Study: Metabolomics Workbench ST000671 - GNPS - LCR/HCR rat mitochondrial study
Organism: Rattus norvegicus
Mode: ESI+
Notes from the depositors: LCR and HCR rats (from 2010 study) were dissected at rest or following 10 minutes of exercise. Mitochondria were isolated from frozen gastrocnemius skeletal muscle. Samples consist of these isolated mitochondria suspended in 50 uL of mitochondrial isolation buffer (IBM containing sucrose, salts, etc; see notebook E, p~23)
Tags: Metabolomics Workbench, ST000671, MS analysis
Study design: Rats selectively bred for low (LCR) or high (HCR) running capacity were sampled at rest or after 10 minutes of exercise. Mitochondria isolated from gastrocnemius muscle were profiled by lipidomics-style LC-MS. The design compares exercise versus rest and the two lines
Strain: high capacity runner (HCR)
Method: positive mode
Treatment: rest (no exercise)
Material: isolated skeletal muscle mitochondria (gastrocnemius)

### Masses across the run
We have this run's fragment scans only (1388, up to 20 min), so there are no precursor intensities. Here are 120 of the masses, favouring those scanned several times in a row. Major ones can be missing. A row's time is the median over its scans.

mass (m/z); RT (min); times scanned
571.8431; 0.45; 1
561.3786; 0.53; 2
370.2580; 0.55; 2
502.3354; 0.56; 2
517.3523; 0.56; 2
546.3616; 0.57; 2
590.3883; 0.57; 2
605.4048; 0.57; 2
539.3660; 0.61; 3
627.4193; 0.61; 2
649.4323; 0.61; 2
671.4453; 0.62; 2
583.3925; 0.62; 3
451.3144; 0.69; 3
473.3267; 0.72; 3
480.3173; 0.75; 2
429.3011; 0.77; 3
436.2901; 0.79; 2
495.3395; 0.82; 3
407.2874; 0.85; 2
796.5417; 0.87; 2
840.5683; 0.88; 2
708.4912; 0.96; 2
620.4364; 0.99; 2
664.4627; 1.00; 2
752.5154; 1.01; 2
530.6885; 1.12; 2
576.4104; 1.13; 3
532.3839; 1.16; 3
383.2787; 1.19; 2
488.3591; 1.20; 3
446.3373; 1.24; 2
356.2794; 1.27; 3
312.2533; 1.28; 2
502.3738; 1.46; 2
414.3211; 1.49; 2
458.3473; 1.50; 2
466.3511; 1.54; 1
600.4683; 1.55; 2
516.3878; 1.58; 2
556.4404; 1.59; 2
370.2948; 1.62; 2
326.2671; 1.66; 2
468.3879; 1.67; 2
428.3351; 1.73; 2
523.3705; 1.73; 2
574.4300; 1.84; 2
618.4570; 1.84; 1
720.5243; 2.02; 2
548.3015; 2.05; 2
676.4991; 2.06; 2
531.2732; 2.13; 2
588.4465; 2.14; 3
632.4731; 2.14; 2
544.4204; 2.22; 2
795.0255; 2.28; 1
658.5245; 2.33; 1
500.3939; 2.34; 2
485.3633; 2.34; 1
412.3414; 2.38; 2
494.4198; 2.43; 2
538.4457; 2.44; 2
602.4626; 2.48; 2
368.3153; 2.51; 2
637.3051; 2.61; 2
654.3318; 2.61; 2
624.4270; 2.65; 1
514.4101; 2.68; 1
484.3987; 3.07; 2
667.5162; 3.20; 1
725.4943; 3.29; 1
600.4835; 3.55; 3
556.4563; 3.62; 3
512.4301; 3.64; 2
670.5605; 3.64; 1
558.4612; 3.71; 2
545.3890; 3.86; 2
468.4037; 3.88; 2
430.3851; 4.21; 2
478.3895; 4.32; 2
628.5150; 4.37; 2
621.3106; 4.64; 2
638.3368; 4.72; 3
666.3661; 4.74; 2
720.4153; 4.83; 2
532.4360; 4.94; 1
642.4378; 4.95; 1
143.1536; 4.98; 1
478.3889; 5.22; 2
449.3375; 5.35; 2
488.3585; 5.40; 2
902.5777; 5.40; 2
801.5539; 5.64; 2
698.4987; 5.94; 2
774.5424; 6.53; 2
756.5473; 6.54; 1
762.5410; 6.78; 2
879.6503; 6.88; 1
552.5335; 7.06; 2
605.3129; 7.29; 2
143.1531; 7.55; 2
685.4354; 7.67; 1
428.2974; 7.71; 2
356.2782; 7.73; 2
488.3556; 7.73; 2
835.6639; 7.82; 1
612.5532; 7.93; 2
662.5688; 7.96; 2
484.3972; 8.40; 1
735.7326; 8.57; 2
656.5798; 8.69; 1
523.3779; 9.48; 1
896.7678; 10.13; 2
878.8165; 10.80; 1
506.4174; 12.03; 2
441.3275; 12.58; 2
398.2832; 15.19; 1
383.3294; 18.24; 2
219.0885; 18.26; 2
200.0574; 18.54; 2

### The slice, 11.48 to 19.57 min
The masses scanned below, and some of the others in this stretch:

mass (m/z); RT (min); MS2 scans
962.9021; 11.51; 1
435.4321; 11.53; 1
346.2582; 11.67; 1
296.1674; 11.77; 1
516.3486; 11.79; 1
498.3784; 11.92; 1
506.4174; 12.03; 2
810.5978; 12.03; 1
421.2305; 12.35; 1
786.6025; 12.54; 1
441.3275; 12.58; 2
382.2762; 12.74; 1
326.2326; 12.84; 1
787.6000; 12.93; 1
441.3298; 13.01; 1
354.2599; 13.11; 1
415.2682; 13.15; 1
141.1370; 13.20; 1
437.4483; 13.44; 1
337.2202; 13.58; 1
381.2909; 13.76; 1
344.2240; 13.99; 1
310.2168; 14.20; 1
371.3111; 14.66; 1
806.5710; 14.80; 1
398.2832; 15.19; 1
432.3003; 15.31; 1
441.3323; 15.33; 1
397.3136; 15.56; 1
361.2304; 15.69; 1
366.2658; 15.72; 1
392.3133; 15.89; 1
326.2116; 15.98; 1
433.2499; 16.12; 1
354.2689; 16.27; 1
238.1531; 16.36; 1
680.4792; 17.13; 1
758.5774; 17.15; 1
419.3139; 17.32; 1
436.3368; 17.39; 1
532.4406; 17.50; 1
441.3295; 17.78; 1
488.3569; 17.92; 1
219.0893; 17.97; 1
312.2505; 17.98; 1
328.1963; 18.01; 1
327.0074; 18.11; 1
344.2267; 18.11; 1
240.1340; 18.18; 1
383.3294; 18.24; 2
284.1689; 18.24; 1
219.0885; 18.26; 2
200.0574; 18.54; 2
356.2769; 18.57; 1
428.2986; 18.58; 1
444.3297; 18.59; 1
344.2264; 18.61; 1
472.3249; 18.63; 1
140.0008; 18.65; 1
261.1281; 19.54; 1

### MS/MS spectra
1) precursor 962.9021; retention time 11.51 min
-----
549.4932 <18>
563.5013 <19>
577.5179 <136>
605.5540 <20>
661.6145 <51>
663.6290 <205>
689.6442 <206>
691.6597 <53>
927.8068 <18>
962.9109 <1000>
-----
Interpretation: Tentative composition C61H120NO6+.
Peak assignments: 563.5013 = C36H67O4+; 577.5179 = C37H69O4+; 605.5540 = C39H73O4+; 661.6145 = C43H81O4+; 663.6290 = C43H83O4+; 689.6442 = C45H85O4+; 691.6597 = C45H87O4+; 962.9109 = C61H120NO6+ precursor

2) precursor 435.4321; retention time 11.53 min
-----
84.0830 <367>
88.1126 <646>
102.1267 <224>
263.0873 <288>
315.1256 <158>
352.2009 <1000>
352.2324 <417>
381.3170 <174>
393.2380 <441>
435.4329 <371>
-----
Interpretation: By mass alone: 102.1267 C6H16N+, 88.1126 C5H14N+. No formula scored well. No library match.

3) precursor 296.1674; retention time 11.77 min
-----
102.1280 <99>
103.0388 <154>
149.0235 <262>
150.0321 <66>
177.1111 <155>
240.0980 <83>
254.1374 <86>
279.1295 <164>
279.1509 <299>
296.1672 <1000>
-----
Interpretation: By mass alone: 102.1280 C6H16N+. No formula scored well. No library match.

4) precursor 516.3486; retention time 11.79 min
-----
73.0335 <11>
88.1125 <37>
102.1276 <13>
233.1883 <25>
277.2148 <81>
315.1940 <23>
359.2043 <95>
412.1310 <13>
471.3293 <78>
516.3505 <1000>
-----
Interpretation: Mass differences fit CH3NO to 471.3293. By mass alone: 102.1276 C6H16N+, 88.1125 C5H14N+. Candidate ion formulas, none certain: C31H50NO3S+, score 0.08. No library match.

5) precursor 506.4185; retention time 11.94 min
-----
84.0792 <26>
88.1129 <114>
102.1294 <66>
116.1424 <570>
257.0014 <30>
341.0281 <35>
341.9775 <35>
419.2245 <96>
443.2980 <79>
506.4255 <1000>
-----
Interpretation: By mass alone: 116.1424 C7H18N+, 88.1129 C5H14N+. Candidate ion formulas, none certain: C31H56NO4+, score 0.19. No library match.

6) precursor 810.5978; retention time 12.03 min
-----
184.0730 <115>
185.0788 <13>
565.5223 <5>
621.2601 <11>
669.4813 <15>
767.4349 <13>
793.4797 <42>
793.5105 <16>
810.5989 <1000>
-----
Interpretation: PC 38:4, C46H84NO8P, [M+H]+; phosphatidylcholine by its class-specific fragments.
Peak assignments: 184.0730 = C5H15NO4P+; 669.4813 = C38H70O7P+; 810.5989 = C46H85NO8P+ precursor

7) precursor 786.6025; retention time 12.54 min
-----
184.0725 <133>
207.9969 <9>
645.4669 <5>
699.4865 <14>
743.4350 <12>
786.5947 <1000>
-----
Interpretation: Level 3: PC 36:2 | C44H84NO8P | [M+H]+. Sum composition; the individual chains are not resolved.
Peak assignments: 184.0725 = C5H15NO4P+; 786.5947 = C44H85NO8P+ precursor

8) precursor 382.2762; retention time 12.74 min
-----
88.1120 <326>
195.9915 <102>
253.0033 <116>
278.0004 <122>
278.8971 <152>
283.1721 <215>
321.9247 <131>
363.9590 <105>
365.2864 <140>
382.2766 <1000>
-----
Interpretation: By mass alone: 88.1120 C5H14N+. No formula scored well. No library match.

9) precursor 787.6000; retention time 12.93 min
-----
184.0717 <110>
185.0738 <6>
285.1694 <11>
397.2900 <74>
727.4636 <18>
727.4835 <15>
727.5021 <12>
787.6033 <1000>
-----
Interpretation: Tentative composition C44H85NO8P+. What was isolated is the M+1 isotope of that ion.

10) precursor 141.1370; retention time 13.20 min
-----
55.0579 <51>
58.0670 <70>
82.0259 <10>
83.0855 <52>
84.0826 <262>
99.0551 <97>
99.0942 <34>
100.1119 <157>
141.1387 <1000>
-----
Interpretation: By mass alone: 100.1119 C6H14N+, 83.0855 C6H11+. No formula scored well. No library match.

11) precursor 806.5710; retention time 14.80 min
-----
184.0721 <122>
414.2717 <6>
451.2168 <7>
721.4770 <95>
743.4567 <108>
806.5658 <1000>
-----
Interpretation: [M+H]+ of PC 38:6, C46H80NO8P (rule-based lipid annotation).
Peak assignments: 184.0721 = C5H15NO4P+; 721.4770 = C41H70O8P+ (loss of C5H11N); 806.5658 = C46H81NO8P+ precursor

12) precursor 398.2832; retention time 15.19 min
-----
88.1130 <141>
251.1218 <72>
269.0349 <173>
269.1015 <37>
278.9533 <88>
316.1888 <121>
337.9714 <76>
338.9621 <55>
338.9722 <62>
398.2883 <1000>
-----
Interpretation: By mass alone: 88.1130 C5H14N+. No formula scored well. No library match.

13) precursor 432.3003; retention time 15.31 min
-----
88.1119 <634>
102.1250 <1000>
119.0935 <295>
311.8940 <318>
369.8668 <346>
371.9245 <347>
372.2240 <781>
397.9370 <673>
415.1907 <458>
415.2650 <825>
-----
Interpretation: By mass alone: 88.1119 C5H14N+. No formula scored well. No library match.

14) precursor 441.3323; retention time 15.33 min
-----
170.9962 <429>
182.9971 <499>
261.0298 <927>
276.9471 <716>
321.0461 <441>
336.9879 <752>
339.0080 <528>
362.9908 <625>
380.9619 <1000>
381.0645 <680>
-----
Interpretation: No formula scored well. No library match.

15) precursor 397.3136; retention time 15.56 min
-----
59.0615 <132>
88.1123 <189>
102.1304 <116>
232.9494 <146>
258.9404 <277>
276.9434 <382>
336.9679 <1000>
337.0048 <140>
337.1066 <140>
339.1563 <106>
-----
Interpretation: By mass alone: 88.1123 C5H14N+, 59.0615 C2H7N2+. No formula scored well. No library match.

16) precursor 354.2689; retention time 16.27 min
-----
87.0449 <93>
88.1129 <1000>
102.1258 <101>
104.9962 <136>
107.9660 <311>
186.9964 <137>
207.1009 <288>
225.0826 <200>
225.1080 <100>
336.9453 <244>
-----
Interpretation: By mass alone: 88.1129 C5H14N+, 87.0449 C4H7O2+. No formula scored well. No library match.

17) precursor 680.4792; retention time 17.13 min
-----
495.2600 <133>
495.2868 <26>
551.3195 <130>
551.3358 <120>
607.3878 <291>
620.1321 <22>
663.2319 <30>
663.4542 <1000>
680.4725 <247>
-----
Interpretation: [M+NH4]+ of C42H63O4P, probably Tris(2,4-di-tert-butylphenyl)phosphate, CC(C)(C)c1ccc(OP(=O)(Oc2ccc(C(C)(C)C)cc2C(C)(C)C)Oc2ccc(C(C)(C)C)cc2C(C)(C)C)c(C(C)(C)C)c1. Class: Organic phosphoric acids and derivatives.
Peak assignments: 607.3878 = C38H56O4P+ (loss of C4H11N); 663.4542 = C42H64O4P+ (loss of NH3); 680.4725 = C42H67NO4P+ precursor
Structure candidates for C42H63O4P [M+NH4]+, most likely first: Tris(2,4-di-tert-butylphenyl)phosphate, CC(C)(C)c1ccc(OP(=O)(Oc2ccc(C(C)(C)C)cc2C(C)(C)C)Oc2ccc(C(C)(C)C)cc2C(C)(C)C)c(C(C)(C)C)c1: 72%; tris(3,5-ditert-butylphenyl) phosphate, CC(C)(C)c1cc(OP(=O)(Oc2cc(C(C)(C)C)cc(C(C)(C)C)c2)Oc2cc(C(C)(C)C)cc(C(C)(C)C)c2)cc(C(C)(C)C)c1: 4%; not listed: 24%

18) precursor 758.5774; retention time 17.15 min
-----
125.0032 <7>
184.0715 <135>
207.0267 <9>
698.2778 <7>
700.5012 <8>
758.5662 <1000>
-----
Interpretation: C41H81N3O7P+; most likely C41H77N2O7P as [M+NH4]+. No structure assigned.
Peak assignments: 184.0715 = C7H10N3O3+; 700.5012 = C37H71N3O7P+ (loss of C4H10)

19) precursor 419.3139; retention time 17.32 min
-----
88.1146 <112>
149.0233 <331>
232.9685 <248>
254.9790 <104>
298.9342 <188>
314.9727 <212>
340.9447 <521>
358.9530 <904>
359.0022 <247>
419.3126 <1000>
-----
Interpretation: Tentative composition C26H43O4+. The call may need more than this one scan.

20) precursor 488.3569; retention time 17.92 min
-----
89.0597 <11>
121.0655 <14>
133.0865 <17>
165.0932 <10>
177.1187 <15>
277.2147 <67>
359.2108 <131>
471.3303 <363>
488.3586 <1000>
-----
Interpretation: [M+NH4]+ of C26H46O7; a weak lead is CC(C)(C)CC(C)(C)c1ccc(OCCOCCOCCOCCOCCOCCO)cc1 or something close to it.
Peak assignments: 471.3303 = C26H47O7+ (loss of NH3); 488.3586 = C26H50NO7+ precursor
Structure candidates for C26H46O7 [M+NH4]+, most likely first: CC(C)(C)CC(C)(C)c1ccc(OCCOCCOCCOCCOCCOCCO)cc1: 45%; not listed: 55%

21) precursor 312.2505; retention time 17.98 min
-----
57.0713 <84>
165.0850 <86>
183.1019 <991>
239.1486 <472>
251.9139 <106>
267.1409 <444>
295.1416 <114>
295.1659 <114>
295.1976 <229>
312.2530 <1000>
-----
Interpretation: [M+NH4]+ of C18H30O3, probably NP-40, CC(C)(C)CC(C)(C)c1ccc(OCCOCCO)cc1.

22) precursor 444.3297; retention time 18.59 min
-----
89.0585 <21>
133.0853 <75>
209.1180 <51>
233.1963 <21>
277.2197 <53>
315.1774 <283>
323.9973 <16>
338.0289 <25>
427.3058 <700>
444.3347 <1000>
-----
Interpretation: [M+NH4]+ of C24H42O6; a weak lead is CC(C)(C)CC(C)(C)c1ccc(OCCOCCOCCOCCOCCO)cc1 or something close to it.
Peak assignments: 209.1180 = C12H17O3+; 315.1774 = C16H27O6+; 427.3058 = C24H43O6+ (loss of NH3); 444.3347 = C24H46NO6+ precursor
Structure candidates for C24H42O6 [M+NH4]+, most likely first: CC(C)(C)CC(C)(C)c1ccc(OCCOCCOCCOCCOCCO)cc1: 42%; CCCCCC(C)(C)c1ccc(OCCOCCOCCOCCOCCO)cc1: 5%; not listed: 53%

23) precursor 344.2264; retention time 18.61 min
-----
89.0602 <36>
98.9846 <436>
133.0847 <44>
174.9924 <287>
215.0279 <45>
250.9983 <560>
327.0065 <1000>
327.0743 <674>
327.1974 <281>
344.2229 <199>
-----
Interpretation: Tentative composition C14H34NO8+. The call may need more than this one scan. Much of the strong signal is not assigned to this ion.

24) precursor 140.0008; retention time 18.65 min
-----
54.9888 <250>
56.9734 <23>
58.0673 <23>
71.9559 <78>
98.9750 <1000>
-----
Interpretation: Likely inorganic or metal-containing ion.

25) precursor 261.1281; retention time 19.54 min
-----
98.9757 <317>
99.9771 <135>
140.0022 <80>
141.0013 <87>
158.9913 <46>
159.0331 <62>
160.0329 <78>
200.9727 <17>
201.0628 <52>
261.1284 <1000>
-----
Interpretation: Reads as calcium adduct ion (CaC10H25N2OS+).

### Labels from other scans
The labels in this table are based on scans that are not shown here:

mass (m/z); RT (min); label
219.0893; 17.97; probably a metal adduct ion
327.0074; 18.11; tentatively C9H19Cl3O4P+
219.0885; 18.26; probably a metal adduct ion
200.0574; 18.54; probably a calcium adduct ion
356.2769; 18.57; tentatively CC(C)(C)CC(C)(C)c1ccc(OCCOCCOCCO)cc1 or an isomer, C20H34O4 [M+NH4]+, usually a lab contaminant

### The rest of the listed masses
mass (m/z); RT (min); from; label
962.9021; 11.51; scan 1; tentatively C61H120NO6+
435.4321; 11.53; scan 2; unlabelled
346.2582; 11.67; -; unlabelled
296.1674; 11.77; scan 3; unlabelled
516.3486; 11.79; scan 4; unlabelled
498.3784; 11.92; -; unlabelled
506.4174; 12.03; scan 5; unlabelled
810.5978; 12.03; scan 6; PC 38:4, C46H84NO8P [M+H]+
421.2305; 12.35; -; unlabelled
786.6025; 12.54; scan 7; PC 36:2, C44H84NO8P [M+H]+
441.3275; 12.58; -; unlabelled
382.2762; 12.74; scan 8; unlabelled
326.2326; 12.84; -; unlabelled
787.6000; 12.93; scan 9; perhaps an isotope peak of C44H85NO8P+
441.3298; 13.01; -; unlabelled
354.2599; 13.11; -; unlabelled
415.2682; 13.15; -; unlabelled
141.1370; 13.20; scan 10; unlabelled
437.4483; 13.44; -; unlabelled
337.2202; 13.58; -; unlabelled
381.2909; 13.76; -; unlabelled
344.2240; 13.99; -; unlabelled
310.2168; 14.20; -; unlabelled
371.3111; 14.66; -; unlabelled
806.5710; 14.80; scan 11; PC 38:6, C46H80NO8P [M+H]+
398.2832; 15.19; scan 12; unlabelled
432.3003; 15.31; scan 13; unlabelled
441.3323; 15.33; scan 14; unlabelled
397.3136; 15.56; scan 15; unlabelled
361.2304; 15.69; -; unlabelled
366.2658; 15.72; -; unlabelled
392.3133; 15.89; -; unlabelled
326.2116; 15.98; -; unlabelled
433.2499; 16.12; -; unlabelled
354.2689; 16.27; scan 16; unlabelled
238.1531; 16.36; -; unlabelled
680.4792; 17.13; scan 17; likely Tris(2,4-di-tert-butylphenyl)phosphate, C42H63O4P [M+NH4]+, usually a lab contaminant
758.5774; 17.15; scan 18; probably C41H77N2O7P [M+NH4]+
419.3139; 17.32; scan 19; tentatively C26H43O4+
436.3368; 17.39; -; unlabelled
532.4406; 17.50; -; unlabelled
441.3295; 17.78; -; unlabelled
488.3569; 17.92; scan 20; tentatively CC(C)(C)CC(C)(C)c1ccc(OCCOCCOCCOCCOCCOCCO)cc1 or an isomer, C26H46O7 [M+NH4]+, usually a lab contaminant
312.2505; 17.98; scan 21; likely NP-40, C18H30O3 [M+NH4]+, usually a lab contaminant
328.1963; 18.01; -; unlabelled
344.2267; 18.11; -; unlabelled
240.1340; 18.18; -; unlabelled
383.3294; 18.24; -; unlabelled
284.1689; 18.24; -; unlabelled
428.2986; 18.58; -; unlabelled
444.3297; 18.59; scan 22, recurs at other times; tentatively CC(C)(C)CC(C)(C)c1ccc(OCCOCCOCCOCCOCCO)cc1 or an isomer, C24H42O6 [M+NH4]+, usually a lab contaminant (perhaps background, or a peak's tail)
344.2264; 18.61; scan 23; tentatively C14H34NO8+ (the spectrum may be mixed)
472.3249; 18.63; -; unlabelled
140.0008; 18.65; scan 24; probably an inorganic or metal-containing ion
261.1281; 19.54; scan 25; probably a calcium adduct ion